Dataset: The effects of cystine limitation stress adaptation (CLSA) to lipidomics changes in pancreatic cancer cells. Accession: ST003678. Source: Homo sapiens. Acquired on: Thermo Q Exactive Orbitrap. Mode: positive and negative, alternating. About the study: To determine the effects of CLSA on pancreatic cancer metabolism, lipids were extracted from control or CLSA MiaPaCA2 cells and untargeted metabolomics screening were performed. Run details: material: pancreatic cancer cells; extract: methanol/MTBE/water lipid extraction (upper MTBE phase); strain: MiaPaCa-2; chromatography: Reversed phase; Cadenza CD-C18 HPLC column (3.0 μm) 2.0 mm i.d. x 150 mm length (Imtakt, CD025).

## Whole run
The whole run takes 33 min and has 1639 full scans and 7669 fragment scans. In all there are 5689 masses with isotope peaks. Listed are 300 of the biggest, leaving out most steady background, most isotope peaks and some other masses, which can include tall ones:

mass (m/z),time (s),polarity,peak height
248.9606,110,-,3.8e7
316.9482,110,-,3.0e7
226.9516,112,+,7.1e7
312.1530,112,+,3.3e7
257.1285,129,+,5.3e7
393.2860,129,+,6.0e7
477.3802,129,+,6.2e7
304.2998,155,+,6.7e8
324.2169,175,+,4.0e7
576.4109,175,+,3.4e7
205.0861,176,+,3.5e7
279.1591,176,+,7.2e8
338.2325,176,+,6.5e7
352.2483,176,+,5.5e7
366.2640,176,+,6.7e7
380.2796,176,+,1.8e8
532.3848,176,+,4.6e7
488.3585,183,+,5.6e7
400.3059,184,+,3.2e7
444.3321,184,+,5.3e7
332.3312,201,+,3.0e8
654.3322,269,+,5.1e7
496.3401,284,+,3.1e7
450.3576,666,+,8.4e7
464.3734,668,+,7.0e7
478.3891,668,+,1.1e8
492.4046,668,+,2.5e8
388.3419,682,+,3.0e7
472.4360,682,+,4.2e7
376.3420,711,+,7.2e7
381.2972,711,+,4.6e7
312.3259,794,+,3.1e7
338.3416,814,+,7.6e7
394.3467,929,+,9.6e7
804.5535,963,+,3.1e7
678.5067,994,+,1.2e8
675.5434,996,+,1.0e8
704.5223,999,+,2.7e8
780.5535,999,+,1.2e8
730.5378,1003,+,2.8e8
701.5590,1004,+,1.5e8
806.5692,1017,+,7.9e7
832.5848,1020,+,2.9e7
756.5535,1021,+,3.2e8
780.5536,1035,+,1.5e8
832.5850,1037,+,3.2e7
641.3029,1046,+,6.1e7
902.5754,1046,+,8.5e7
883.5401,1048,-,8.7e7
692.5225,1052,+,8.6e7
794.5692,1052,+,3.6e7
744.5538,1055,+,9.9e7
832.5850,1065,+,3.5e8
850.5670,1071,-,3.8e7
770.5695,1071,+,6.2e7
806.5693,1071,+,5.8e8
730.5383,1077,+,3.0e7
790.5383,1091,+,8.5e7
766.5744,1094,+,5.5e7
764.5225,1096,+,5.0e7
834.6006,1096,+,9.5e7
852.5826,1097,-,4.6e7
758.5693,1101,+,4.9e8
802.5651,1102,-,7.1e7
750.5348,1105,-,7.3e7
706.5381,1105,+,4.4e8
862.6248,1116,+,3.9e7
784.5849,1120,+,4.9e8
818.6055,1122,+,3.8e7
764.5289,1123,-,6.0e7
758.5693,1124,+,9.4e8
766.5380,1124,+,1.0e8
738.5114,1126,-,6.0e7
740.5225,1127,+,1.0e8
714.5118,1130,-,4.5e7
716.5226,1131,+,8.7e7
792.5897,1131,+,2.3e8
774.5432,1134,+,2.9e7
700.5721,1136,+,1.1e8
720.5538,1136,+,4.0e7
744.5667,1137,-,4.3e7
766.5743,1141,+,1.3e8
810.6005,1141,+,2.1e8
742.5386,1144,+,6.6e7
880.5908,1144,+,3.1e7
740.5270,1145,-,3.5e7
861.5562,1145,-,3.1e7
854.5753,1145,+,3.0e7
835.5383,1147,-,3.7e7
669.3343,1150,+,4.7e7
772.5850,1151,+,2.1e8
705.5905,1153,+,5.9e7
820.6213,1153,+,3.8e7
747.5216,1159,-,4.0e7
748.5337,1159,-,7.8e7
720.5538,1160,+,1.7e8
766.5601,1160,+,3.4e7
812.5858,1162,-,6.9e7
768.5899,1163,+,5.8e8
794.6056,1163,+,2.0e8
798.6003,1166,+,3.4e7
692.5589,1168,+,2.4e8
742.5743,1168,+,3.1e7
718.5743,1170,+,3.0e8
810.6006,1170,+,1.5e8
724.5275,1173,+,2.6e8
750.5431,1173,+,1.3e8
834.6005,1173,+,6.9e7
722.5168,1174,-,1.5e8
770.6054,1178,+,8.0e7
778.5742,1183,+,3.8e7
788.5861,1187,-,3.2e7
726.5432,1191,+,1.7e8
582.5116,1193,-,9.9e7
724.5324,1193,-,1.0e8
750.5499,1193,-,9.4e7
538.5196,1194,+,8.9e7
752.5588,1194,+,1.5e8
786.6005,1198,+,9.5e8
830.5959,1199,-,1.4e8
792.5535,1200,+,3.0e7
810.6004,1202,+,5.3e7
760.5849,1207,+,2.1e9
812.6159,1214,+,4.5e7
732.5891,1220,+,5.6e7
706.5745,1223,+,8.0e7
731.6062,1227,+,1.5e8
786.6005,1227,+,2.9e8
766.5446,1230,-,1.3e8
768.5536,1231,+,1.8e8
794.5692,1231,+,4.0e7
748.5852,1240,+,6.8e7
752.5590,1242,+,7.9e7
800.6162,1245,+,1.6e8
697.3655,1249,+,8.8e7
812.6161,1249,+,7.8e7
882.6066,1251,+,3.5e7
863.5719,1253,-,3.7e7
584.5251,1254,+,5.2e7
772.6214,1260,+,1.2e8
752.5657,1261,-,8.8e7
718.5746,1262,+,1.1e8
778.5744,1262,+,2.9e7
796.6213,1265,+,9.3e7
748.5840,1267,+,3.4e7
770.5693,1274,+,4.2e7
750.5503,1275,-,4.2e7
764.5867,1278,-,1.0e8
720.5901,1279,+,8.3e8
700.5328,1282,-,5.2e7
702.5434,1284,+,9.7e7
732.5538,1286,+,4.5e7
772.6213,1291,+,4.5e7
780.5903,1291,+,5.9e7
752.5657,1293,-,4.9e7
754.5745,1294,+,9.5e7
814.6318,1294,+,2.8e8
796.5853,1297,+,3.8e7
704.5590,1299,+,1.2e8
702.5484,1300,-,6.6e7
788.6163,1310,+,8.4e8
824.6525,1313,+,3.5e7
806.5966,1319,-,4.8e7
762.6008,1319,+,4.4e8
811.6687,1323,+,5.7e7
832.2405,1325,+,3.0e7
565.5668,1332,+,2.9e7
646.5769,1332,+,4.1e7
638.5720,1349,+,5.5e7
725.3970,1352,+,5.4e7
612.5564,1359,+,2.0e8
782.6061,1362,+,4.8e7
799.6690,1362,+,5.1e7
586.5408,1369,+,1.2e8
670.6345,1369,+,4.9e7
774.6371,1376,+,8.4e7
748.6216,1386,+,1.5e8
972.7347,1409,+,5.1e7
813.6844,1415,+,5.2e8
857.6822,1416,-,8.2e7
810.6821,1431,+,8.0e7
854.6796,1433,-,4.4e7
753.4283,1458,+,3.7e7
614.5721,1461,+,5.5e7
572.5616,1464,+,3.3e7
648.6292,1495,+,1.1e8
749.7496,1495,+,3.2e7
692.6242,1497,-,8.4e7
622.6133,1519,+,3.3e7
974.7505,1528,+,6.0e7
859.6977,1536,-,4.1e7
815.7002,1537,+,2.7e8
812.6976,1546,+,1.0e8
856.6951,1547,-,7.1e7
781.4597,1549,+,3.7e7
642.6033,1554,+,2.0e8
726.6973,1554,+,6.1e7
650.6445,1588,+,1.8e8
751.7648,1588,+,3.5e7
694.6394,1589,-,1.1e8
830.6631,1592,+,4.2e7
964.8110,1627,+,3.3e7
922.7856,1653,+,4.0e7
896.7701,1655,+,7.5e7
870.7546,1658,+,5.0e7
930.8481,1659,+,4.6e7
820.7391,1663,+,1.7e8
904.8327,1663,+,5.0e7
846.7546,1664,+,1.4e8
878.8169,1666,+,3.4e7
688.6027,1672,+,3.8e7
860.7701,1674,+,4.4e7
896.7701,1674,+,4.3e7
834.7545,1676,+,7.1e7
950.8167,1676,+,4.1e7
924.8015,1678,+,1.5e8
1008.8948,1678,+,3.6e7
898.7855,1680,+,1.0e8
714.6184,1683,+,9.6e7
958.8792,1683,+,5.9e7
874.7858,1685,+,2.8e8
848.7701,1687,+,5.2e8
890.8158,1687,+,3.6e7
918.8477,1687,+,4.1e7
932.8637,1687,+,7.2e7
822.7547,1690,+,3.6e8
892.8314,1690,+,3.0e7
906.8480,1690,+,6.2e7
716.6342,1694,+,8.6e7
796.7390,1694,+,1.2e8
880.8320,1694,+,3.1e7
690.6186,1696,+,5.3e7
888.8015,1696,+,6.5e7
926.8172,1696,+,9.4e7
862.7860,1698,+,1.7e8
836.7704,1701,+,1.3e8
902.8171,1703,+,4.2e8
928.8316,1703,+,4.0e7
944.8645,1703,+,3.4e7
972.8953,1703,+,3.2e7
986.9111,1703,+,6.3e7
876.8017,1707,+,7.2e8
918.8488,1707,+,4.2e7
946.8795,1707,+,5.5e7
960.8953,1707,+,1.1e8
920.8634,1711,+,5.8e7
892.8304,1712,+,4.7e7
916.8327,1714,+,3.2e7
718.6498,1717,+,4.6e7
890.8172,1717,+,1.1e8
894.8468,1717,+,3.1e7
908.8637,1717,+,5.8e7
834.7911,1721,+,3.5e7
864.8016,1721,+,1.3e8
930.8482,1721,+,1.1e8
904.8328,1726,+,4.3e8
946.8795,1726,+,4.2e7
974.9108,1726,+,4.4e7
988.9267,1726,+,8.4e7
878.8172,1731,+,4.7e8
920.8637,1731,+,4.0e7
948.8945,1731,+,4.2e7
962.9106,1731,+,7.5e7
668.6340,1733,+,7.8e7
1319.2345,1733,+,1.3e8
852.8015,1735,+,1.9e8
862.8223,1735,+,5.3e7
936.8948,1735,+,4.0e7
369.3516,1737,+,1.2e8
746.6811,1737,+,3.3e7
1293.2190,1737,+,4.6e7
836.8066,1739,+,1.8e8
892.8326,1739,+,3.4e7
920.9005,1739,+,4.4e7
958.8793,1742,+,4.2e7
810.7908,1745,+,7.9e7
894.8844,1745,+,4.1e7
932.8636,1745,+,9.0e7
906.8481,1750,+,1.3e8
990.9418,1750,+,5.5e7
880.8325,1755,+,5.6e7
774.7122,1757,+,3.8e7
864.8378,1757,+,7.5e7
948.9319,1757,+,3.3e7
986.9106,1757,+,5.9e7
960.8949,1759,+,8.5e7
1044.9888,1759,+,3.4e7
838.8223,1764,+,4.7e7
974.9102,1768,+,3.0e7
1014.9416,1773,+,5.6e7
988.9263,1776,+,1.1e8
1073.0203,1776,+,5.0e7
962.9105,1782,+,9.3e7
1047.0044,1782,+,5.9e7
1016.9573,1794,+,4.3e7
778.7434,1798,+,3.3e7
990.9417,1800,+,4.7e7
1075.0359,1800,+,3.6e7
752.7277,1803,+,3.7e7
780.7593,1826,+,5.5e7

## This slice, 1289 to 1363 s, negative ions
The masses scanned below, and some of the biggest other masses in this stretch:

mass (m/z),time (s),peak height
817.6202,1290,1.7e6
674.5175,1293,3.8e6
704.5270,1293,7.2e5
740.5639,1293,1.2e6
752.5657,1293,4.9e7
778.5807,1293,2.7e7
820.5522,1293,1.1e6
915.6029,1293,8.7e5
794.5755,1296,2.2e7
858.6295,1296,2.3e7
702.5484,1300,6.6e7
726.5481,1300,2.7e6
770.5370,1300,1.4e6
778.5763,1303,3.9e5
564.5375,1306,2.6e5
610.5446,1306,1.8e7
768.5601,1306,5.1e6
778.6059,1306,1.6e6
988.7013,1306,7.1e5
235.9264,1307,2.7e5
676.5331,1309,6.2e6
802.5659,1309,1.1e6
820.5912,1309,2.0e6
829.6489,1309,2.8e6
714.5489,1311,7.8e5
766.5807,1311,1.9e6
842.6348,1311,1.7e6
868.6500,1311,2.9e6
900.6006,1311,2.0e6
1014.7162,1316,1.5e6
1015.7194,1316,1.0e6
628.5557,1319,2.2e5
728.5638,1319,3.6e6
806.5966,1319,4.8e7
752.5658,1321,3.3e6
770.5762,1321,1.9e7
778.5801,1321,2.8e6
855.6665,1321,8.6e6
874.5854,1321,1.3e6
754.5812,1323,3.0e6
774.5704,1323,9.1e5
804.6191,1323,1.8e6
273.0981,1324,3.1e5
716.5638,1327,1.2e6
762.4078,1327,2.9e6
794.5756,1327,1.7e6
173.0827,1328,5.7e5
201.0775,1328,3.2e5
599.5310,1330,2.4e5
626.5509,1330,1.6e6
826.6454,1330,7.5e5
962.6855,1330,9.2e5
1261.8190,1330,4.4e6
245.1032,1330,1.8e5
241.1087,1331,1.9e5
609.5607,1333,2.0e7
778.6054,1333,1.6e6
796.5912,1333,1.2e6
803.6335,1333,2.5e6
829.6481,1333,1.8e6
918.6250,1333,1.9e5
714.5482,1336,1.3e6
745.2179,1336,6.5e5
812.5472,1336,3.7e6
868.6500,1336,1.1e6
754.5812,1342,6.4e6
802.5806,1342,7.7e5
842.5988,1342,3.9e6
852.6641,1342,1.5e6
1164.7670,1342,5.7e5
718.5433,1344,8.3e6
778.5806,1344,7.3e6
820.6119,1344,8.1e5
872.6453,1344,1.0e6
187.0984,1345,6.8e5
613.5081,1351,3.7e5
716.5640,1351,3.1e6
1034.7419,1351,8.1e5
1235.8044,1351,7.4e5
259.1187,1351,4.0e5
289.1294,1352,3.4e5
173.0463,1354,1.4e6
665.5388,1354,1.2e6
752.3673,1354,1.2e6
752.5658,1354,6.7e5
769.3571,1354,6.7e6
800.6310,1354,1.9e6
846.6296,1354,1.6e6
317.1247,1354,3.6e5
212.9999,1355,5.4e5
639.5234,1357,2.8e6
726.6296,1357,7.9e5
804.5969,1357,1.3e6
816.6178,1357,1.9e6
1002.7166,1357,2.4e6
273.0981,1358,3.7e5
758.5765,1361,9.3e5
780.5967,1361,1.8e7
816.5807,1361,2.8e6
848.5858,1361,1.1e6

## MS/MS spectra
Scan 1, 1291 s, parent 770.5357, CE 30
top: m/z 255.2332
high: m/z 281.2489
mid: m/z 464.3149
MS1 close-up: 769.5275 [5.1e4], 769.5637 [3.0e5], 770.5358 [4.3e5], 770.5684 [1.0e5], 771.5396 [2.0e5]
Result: Likely the lipid PE O-34:1 (C39H78NO7P, [M-H+HCOONa]-). This ion alone may not settle the call. (p = 0.72).
Fragment ions: 281.2489 C18H33O2-; 255.2332 C16H31O2-

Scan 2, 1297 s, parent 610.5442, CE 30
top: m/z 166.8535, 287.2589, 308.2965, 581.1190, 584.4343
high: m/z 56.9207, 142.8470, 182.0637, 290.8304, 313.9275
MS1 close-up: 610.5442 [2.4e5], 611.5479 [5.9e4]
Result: The ion is C37H72NO5-. This scan alone may not settle the call. Much of the strong signal is not assigned to this ion.

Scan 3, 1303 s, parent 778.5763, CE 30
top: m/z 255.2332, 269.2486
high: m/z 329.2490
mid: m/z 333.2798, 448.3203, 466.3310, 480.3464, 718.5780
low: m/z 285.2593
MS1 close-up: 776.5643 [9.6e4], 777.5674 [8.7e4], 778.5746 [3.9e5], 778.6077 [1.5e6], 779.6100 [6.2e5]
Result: A weak lead: PE O-40:5, C45H82NO7P, [M-H]-. (p = 0.52) The spectrum may be mixed.
Fragment ions: 480.3464 C24H51NO6P-; 466.3310 C23H49NO6P-; 448.3203 C23H47NO5P-; 333.2798 C22H37O2-; 329.2490 C22H33O2-; 285.2593 C21H33-; 269.2486 C17H33O2-; 255.2332 C16H31O2-

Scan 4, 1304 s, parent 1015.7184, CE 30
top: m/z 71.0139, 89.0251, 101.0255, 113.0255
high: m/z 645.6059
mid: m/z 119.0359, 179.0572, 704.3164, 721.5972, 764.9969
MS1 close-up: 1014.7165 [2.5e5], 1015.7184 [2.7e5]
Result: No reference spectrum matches. Formula: undetermined. Fragments with one fitting formula: 89.0251 C3H5O3-, 71.0139 C3H3O2-. Often a marker: 89.0251 (lactate); isomers are possible.

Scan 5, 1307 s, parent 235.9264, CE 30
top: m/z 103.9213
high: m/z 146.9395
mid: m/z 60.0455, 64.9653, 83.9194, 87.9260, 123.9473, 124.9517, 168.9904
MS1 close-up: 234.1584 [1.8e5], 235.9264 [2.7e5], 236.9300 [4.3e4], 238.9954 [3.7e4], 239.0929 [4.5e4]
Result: Likely inorganic or metal-containing ion. (p = 0.80)

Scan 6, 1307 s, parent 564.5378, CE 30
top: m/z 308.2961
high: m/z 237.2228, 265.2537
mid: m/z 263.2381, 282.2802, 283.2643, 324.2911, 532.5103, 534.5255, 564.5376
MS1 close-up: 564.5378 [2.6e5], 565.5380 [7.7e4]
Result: Cer 36:1;O2, C36H71NO3, [M-H]- (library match).
Fragment ions: 564.5376 C36H70NO3- (precursor); 534.5255 C35H68NO2- loss of CH2O; 532.5103 C35H66NO2- loss of CH4O; 324.2911 C20H38NO2-; 308.2961 C20H38NO-; 283.2643 C18H35O2-; 282.2802 C18H36NO-; 265.2537 C18H33O-; 263.2381 C18H31O-; 237.2228 C16H29O-

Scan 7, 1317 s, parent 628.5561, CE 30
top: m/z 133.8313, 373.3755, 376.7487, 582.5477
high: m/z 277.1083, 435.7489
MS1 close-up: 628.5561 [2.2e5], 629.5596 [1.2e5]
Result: Likely inorganic or metal-containing ion. (p = 0.65)

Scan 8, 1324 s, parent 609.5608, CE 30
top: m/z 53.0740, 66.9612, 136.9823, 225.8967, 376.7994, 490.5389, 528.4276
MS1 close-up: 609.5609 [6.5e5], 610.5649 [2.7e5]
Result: Likely inorganic or metal-containing ion. (p = 0.65)

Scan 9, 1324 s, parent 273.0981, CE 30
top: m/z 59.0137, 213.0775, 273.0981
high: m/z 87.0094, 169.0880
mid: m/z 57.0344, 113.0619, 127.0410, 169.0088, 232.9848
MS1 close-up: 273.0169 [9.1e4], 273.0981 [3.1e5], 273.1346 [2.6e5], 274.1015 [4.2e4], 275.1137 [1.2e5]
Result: The ion is C12H17O7-. (p = 0.99).
Fragment ions: 273.0981 C12H17O7- (precursor); 213.0775 C10H13O5- loss of C2H4O2; 169.0880 C9H13O3- loss of C3H4O4; 127.0410 C6H7O3- loss of C6H10O4; 87.0094 C3H3O3- loss of C9H14O4; 59.0137 C2H3O2-; 57.0344 C3H5O-

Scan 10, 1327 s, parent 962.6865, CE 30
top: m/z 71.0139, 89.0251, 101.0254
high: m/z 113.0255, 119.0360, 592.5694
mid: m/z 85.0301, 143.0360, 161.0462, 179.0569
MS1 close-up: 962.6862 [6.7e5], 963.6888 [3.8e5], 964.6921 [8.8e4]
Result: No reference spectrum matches. Formula: undetermined. Fragments with one fitting formula: 89.0251 C3H5O3-, 85.0301 C4H5O2-, 71.0139 C3H3O2-. Often a marker: 89.0251 (lactate); isomers are possible.

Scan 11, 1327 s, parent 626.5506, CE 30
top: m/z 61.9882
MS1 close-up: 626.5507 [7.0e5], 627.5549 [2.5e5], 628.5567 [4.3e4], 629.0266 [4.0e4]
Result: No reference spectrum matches. Formula candidates: C41H72NO3-, score 0.54.

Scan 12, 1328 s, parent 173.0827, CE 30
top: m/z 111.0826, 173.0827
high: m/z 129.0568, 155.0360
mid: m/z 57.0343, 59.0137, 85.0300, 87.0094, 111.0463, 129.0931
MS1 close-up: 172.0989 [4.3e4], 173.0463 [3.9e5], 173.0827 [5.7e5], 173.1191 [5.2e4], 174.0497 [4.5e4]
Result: C8H13O4-; most likely C8H14O4 as [M-H]-. No structure assigned. (p = 0.90).
Fragment ions: 173.0827 C8H13O4- (precursor); 129.0931 C7H13O2- loss of CO2; 129.0568 C6H9O3- loss of C2H4O; 111.0826 C7H11O- loss of CH2O3; 87.0094 C3H3O3- loss of C5H10O; 85.0300 C4H5O2- loss of C4H8O2; 59.0137 C2H3O2- loss of C6H10O2; 57.0343 C3H5O- loss of C5H8O3

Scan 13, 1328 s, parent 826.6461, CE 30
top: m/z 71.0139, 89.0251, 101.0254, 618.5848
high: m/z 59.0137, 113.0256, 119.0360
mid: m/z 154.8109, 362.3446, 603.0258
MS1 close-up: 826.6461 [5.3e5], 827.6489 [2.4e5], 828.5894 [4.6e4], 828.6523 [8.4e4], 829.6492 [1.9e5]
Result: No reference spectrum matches. Formula: undetermined. Fragments with one fitting formula: 89.0251 C3H5O3-, 71.0139 C3H3O2-, 59.0137 C2H3O2-. Often a marker: 89.0251 (lactate); isomers are possible.

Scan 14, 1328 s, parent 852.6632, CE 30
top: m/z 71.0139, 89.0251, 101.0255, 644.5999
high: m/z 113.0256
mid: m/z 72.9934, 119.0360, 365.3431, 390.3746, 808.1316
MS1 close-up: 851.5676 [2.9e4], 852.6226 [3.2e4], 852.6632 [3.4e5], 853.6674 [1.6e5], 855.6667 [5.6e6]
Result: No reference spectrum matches. Formula: undetermined. Fragments with one fitting formula: 89.0251 C3H5O3-, 72.9934 C2HO3-, 71.0139 C3H3O2-. Often a marker: 89.0251 (lactate); isomers are possible.

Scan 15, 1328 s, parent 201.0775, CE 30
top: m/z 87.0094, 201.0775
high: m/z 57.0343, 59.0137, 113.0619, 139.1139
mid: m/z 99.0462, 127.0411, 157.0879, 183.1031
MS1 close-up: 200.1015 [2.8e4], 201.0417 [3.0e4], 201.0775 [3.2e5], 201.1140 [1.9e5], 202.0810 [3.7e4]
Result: Tentative composition C9H13O5-. (p = 0.85).
Fragment ions: 201.0775 C9H13O5- (precursor); 157.0879 C8H13O3- loss of CO2; 127.0411 C6H7O3- loss of C3H6O2; 113.0619 C6H9O2- loss of C3H4O3; 99.0462 C5H7O2- loss of C4H6O3; 87.0094 C3H3O3- loss of C6H10O2; 59.0137 C2H3O2- loss of C7H10O3; 57.0343 C3H5O- loss of C6H8O4

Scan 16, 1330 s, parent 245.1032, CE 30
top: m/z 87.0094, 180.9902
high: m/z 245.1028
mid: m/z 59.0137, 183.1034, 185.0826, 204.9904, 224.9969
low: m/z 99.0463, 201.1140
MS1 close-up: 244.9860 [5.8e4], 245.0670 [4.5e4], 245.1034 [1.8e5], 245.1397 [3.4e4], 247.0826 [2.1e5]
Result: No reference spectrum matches. Formula: undetermined. Losses from the precursor: C2H4O2 to 185.0826. Fragments with one fitting formula: 87.0094 C3H3O3-, 59.0137 C2H3O2-.

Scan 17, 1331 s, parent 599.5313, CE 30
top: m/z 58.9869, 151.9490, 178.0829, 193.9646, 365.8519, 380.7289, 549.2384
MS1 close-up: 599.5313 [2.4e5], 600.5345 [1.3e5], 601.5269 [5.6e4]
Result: Likely inorganic or metal-containing ion. (p = 0.65)

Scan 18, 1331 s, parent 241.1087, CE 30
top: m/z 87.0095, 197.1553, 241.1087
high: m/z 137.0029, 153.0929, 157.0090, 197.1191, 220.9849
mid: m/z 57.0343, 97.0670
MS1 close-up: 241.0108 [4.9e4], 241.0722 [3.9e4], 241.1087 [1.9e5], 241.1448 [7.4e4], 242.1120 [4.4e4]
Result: Tentative composition C12H17O5-. This ion alone may not settle the call.

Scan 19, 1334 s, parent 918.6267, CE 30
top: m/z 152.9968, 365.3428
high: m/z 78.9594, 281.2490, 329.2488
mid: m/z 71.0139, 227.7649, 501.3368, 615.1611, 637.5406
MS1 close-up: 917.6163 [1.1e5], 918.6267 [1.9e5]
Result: Tentative composition C52H89NO10P-. This scan alone may not settle the call. (p = 0.73).
Fragment ions: 637.5406 C39H73O6-; 365.3428 C24H45O2-; 329.2488 C22H33O2-; 281.2490 C18H33O2-; 152.9968 C3H6O5P-; 78.9594 O3P-; 71.0139 C3H3O2-

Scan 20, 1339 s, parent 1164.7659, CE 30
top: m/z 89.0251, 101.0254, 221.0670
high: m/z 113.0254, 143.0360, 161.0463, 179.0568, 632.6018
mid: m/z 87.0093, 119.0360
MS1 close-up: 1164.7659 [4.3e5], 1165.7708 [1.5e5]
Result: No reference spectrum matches. Formula: undetermined. Fragments with one fitting formula: 89.0251 C3H5O3-, 87.0093 C3H3O3-. Often a marker: 89.0251 (lactate); isomers are possible.

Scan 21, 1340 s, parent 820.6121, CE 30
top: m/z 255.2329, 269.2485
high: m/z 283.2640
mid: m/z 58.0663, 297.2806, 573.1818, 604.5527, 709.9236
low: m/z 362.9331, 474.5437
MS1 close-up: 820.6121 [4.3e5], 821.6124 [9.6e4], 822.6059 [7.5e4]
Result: Likely the lipid PC 35:0 (C43H86NO8P, [M+HCOO]-). This scan alone may not settle the call. (p = 0.73).
Fragment ions: 604.5527 C35H74NO6-; 297.2806 C19H37O2-; 283.2640 C18H35O2-; 269.2485 C17H33O2-; 255.2329 C16H31O2-; 58.0663 C3H8N-

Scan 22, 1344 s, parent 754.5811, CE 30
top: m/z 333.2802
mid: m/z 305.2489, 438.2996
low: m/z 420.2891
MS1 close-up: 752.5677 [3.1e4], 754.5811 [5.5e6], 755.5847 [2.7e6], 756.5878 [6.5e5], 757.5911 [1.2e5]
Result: A weak lead: PE O-38:3, C43H82NO7P, [M-H]-. (p = 0.56).
Fragment ions: 438.2996 C21H45NO6P-; 420.2891 C21H43NO5P-; 333.2802 C22H37O2-; 305.2489 C20H33O2-

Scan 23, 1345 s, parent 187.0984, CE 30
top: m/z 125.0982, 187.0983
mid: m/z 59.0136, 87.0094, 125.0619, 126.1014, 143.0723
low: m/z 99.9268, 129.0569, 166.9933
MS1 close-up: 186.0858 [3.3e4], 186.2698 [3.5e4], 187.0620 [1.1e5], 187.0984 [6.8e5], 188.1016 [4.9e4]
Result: Tentative composition C9H15O4-. The call may need more than this one scan. (p = 0.71).
Fragment ions: 187.0983 C9H15O4- (precursor); 143.0723 C7H11O3- loss of C2H4O; 125.0982 C8H13O- loss of CH2O3; 125.0619 C7H9O2- loss of C2H6O2; 87.0094 C3H3O3- loss of C6H12O; 59.0136 C2H3O2- loss of C7H12O2

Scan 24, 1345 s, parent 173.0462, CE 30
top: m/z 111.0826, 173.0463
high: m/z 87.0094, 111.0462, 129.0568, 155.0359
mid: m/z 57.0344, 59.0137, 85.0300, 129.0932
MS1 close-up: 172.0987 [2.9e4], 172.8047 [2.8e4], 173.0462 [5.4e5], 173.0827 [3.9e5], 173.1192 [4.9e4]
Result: The ion is C7H9O5-. (p = 0.91).
Fragment ions: 173.0463 C7H9O5- (precursor); 155.0359 C7H7O4- loss of H2O; 129.0568 C6H9O3- loss of CO2; 111.0462 C6H7O2- loss of CH2O3; 87.0094 C3H3O3- loss of C4H6O2; 85.0300 C4H5O2- loss of C3H4O3; 59.0137 C2H3O2- loss of C5H6O3; 57.0344 C3H5O- loss of C4H4O4

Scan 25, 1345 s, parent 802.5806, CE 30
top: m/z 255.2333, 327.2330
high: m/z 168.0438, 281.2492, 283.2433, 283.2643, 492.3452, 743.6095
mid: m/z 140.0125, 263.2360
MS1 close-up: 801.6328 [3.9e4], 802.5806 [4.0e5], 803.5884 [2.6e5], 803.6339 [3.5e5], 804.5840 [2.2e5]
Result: C47H81NO7P-; most likely C47H82NO7P as [M-H]-. No structure assigned. This scan alone may not settle the call. (p = 0.86).
Fragment ions: 492.3452 C25H51NO6P-; 327.2330 C22H31O2-; 283.2643 C18H35O2-; 283.2433 C21H31-; 281.2492 C18H33O2-; 255.2333 C16H31O2-; 168.0438 C4H11NO4P-; 140.0125 C2H7NO4P-

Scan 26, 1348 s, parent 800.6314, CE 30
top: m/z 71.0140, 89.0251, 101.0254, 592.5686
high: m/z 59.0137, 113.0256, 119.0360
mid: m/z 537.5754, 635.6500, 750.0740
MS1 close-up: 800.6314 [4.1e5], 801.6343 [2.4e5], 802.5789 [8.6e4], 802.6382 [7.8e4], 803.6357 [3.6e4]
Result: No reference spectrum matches. Formula: undetermined. Fragments with one fitting formula: 89.0251 C3H5O3-, 71.0140 C3H3O2-, 59.0137 C2H3O2-. Often a marker: 89.0251 (lactate); isomers are possible.

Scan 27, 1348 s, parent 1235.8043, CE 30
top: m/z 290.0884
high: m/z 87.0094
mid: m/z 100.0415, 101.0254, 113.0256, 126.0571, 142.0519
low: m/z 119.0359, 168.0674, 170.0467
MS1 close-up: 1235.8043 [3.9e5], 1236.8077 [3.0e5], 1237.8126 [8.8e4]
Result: C63H115N2O21-; most likely C63H116N2O21 as [M-H]-. No structure assigned. (p = 0.95). Likely class: Sphingolipids.
Ranked candidates for C63H116N2O21 [M-H]-: GM3 d18:1/22:0, CCCCCCCCCCCCCC=CC(O)C(COC1OC(CO)C(OC2OC(CO)C(O)C(OC3(C(=O)O)CC(O)C(NC(C)=O)C(C(O)C(O)CO)O3)C2O)C(O)C1O)NC(=O)CCCCCCCCCCCCCCCCCCCCC 0.20; GM3 d20:0/20:1, CCCCCCCCC=CCCCCCCCCCC(=O)NC(COC1OC(CO)C(OC2OC(CO)C(O)C(OC3(C(=O)O)CC(O)C(NC(C)=O)C(C(O)C(O)CO)O3)C2O)C(O)C1O)C(O)CCCCCCCCCCCCCCCCC 0.15; CCCCCCCCCCCCCCCCCC=CC(O)C(COC1OC(CO)C(OC2OC(CO)C(O)C(OC3(C(=O)O)CC(O)C(NC(C)=O)C(C(O)C(O)CO)O3)C2O)C(O)C1O)NC(=O)CCCCCCCCCCCCCCCCC 0.04; CCCCCCCCCCCCCCCCCCCC=CC(O)C(COC1OC(CO)C(OC2OC(CO)C(O)C(OC3(C(=O)O)CC(O)C(NC(C)=O)C(C(O)C(O)CO)O3)C2O)C(O)C1O)NC(=O)CCCCCCCCCCCCCCC 0.04; CCCCCCCCCCCC=CC(O)C(COC1OC(CO)C(OC2OC(CO)C(O)C(OC3(C(=O)O)CC(O)C(NC(C)=O)C(C(O)C(O)CO)O3)C2O)C(O)C1O)NC(=O)CCCCCCCCCCCCCCCCCCCCCCC 0.03; none of these 0.54
Fragment ions: 290.0884 C11H16NO8-; 170.0467 C7H8NO4-; 168.0674 C8H10NO3-; 142.0519 C6H8NO3-; 126.0571 C6H8NO2-; 119.0359 C4H7O4-; 101.0254 C4H5O3-; 87.0094 C3H3O3-

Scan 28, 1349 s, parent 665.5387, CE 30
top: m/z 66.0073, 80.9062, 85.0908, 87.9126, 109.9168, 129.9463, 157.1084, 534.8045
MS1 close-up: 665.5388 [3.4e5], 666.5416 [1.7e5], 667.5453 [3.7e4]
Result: Likely inorganic or metal-containing ion. (p = 0.65)

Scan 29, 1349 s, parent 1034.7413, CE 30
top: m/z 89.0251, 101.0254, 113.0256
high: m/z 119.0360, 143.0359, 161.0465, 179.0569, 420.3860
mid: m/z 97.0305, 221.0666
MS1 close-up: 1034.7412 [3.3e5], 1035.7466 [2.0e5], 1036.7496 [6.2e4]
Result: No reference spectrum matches. Formula: undetermined. Fragments with one fitting formula: 89.0251 C3H5O3-. Often a marker: 89.0251 (lactate); isomers are possible.

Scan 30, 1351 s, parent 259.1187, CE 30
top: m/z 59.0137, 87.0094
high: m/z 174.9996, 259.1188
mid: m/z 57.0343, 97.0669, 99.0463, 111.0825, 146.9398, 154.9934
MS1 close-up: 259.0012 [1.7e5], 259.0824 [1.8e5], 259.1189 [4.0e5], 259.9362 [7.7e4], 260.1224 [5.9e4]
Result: Tentative composition C12H19O6-. (p = 0.82).
Fragment ions: 259.1188 C12H19O6- (precursor); 111.0825 C7H11O- loss of C5H8O5; 97.0669 C6H9O- loss of C6H10O5; 87.0094 C3H3O3- loss of C9H16O3; 59.0137 C2H3O2-; 57.0343 C3H5O-

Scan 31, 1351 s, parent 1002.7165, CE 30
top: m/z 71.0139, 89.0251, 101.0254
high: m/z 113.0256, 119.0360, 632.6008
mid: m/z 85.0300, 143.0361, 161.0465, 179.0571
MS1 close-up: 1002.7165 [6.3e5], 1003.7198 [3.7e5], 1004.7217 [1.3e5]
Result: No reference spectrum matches. Formula: undetermined. Fragments with one fitting formula: 89.0251 C3H5O3-, 85.0300 C4H5O2-, 71.0139 C3H3O2-. Often a marker: 89.0251 (lactate); isomers are possible.

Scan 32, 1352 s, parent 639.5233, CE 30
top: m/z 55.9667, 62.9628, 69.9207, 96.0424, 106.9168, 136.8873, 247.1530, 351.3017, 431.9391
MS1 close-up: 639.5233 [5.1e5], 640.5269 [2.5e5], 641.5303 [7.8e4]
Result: Likely inorganic or metal-containing ion. (p = 0.65)

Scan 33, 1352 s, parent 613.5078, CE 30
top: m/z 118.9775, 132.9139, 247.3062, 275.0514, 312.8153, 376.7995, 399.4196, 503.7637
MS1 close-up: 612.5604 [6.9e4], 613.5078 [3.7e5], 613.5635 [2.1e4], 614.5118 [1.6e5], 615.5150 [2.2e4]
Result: Likely inorganic or metal-containing ion. (p = 0.65)

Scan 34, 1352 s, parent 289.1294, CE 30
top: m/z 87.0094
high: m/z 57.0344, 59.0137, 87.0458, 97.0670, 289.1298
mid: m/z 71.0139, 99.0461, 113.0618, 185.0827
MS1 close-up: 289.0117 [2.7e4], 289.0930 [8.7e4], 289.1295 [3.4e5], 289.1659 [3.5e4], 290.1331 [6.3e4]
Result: Tentative composition C13H21O7-. (p = 0.72).
Fragment ions: 289.1298 C13H21O7- (precursor); 185.0827 C9H13O4- loss of C4H8O3; 113.0618 C6H9O2- loss of C7H12O5; 99.0461 C5H7O2- loss of C8H14O5; 87.0458 C4H7O2-; 87.0094 C3H3O3-; 71.0139 C3H3O2-; 59.0137 C2H3O2-; 57.0344 C3H5O-

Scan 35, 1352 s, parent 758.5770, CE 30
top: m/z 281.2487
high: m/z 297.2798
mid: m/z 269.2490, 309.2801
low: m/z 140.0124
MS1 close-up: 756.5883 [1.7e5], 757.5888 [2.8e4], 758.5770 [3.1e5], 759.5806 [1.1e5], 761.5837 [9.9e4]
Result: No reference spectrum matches. Formula candidates: C42H80NO10-, score 0.58. If C42H80NO10-: assigned ions: 309.2801 C20H37O2-, 297.2798 C19H37O2-, 281.2487 C18H33O2-, 269.2490 C17H33O2-.

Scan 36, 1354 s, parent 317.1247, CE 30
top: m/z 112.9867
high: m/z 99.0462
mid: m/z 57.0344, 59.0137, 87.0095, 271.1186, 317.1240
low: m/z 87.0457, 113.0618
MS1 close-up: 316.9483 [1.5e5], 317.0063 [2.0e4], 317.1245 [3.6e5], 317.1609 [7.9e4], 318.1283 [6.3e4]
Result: The ion is C14H21O8-. This scan alone may not settle the call.

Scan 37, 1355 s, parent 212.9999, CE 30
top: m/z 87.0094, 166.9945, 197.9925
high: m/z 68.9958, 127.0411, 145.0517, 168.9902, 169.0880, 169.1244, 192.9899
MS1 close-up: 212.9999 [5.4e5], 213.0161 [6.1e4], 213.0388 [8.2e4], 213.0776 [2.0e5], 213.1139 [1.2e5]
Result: Tentative composition C4H3F6O3-. The spectrum may be mixed.

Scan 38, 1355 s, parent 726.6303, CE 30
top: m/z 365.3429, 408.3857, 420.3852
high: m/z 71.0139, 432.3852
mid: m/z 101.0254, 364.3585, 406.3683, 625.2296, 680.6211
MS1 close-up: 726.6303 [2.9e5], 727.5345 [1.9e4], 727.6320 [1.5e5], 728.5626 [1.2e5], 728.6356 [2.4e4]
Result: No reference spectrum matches. Formula: undetermined. Fragments with one fitting formula: 71.0139 C3H3O2-.

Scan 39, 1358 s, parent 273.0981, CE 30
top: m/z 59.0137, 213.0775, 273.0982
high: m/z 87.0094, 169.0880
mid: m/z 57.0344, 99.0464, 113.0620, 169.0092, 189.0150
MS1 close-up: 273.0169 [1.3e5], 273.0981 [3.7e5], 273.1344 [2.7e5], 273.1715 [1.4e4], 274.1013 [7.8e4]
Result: The ion is C12H17O7-. (p = 0.99).
Fragment ions: 273.0982 C12H17O7- (precursor); 213.0775 C10H13O5- loss of C2H4O2; 169.0880 C9H13O3- loss of C3H4O4; 87.0094 C3H3O3- loss of C9H14O4; 59.0137 C2H3O2-; 57.0344 C3H5O-

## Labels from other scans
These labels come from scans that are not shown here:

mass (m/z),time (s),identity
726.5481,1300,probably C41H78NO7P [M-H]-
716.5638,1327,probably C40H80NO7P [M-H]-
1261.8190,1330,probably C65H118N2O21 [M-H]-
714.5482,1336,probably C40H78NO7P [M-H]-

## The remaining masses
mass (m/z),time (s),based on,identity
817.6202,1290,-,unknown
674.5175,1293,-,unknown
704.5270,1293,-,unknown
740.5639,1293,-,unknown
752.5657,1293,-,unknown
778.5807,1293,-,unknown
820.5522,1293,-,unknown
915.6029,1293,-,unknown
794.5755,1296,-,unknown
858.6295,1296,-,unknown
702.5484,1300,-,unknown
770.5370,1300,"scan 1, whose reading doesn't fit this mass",unknown
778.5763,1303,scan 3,"tentatively PE O-40:5, C45H82NO7P [M-H]- (the spectrum may be mixed)"
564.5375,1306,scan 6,"putatively Cer 36:1;O2, C36H71NO3 [M-H]-"
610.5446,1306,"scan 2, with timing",probably [M+HCOO]- of the molecule that gives 564.5375 (putatively Cer 36:1;O2)
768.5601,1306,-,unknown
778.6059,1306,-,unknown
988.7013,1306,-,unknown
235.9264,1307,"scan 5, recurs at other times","probably an inorganic or metal-containing ion (perhaps background, or a peak's tail)"
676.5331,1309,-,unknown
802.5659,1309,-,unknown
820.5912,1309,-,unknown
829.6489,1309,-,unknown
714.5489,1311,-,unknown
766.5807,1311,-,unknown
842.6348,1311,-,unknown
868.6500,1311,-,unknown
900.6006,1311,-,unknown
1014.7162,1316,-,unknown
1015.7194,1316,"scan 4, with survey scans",probably an isotope peak of 1014.7162
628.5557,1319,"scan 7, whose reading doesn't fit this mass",unknown
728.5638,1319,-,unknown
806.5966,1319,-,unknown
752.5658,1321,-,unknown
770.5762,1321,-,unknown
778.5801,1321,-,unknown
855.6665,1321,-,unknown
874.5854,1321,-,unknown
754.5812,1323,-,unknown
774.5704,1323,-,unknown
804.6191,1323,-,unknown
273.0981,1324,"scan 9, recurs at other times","C12H17O7- (perhaps background, or a peak's tail)"
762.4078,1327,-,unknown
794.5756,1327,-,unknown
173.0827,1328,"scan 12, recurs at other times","probably C8H14O4 [M-H]- (perhaps background, or a peak's tail)"
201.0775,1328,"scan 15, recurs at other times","tentatively C9H13O5- (perhaps background, or a peak's tail)"
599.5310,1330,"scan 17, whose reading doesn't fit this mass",unknown
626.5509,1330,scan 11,unknown
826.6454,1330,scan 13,unknown
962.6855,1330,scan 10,unknown
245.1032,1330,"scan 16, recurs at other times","unknown (perhaps background, or a peak's tail)"
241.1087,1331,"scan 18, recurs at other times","tentatively C12H17O5- (perhaps background, or a peak's tail)"
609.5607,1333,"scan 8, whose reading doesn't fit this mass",unknown
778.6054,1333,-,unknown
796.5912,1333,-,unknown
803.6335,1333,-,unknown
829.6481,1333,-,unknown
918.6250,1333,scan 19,tentatively C52H89NO10P-
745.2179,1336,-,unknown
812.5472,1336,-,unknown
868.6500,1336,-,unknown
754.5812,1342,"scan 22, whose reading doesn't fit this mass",unknown
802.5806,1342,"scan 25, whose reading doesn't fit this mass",unknown
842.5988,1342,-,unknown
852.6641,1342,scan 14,unknown
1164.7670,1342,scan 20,unknown
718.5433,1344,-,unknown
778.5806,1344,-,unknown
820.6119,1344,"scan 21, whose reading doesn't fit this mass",unknown
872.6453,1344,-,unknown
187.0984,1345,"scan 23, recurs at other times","tentatively C9H15O4- (perhaps background, or a peak's tail)"
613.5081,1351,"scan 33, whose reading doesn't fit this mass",unknown
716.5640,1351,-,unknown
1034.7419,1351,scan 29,unknown
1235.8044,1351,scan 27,probably C63H116N2O21 [M-H]-
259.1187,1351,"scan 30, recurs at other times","tentatively C12H19O6- (perhaps background, or a peak's tail)"
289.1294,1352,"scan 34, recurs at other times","tentatively C13H21O7- (perhaps background, or a peak's tail)"
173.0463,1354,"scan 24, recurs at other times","C7H9O5- (perhaps background, or a peak's tail)"
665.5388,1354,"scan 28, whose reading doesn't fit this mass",unknown
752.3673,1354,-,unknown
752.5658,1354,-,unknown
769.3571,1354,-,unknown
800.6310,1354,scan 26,unknown
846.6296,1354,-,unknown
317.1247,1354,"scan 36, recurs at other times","probably C14H21O8- (perhaps background, or a peak's tail)"
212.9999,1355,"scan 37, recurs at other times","tentatively C4H3F6O3- (the spectrum may be mixed) (perhaps background, or a peak's tail)"
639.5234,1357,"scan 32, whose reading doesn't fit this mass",unknown
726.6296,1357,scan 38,unknown
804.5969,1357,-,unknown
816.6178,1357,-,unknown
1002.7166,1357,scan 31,unknown
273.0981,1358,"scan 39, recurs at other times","C12H17O7- (perhaps background, or a peak's tail)"
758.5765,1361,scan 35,unknown
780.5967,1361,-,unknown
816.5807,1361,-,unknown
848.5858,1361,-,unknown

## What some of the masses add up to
- At 1306 s, 2 masses probably come from one molecule, putatively Cer 36:1;O2 (C36H71NO3): 564.5375 [M-H]- and 610.5446 [M+HCOO]-.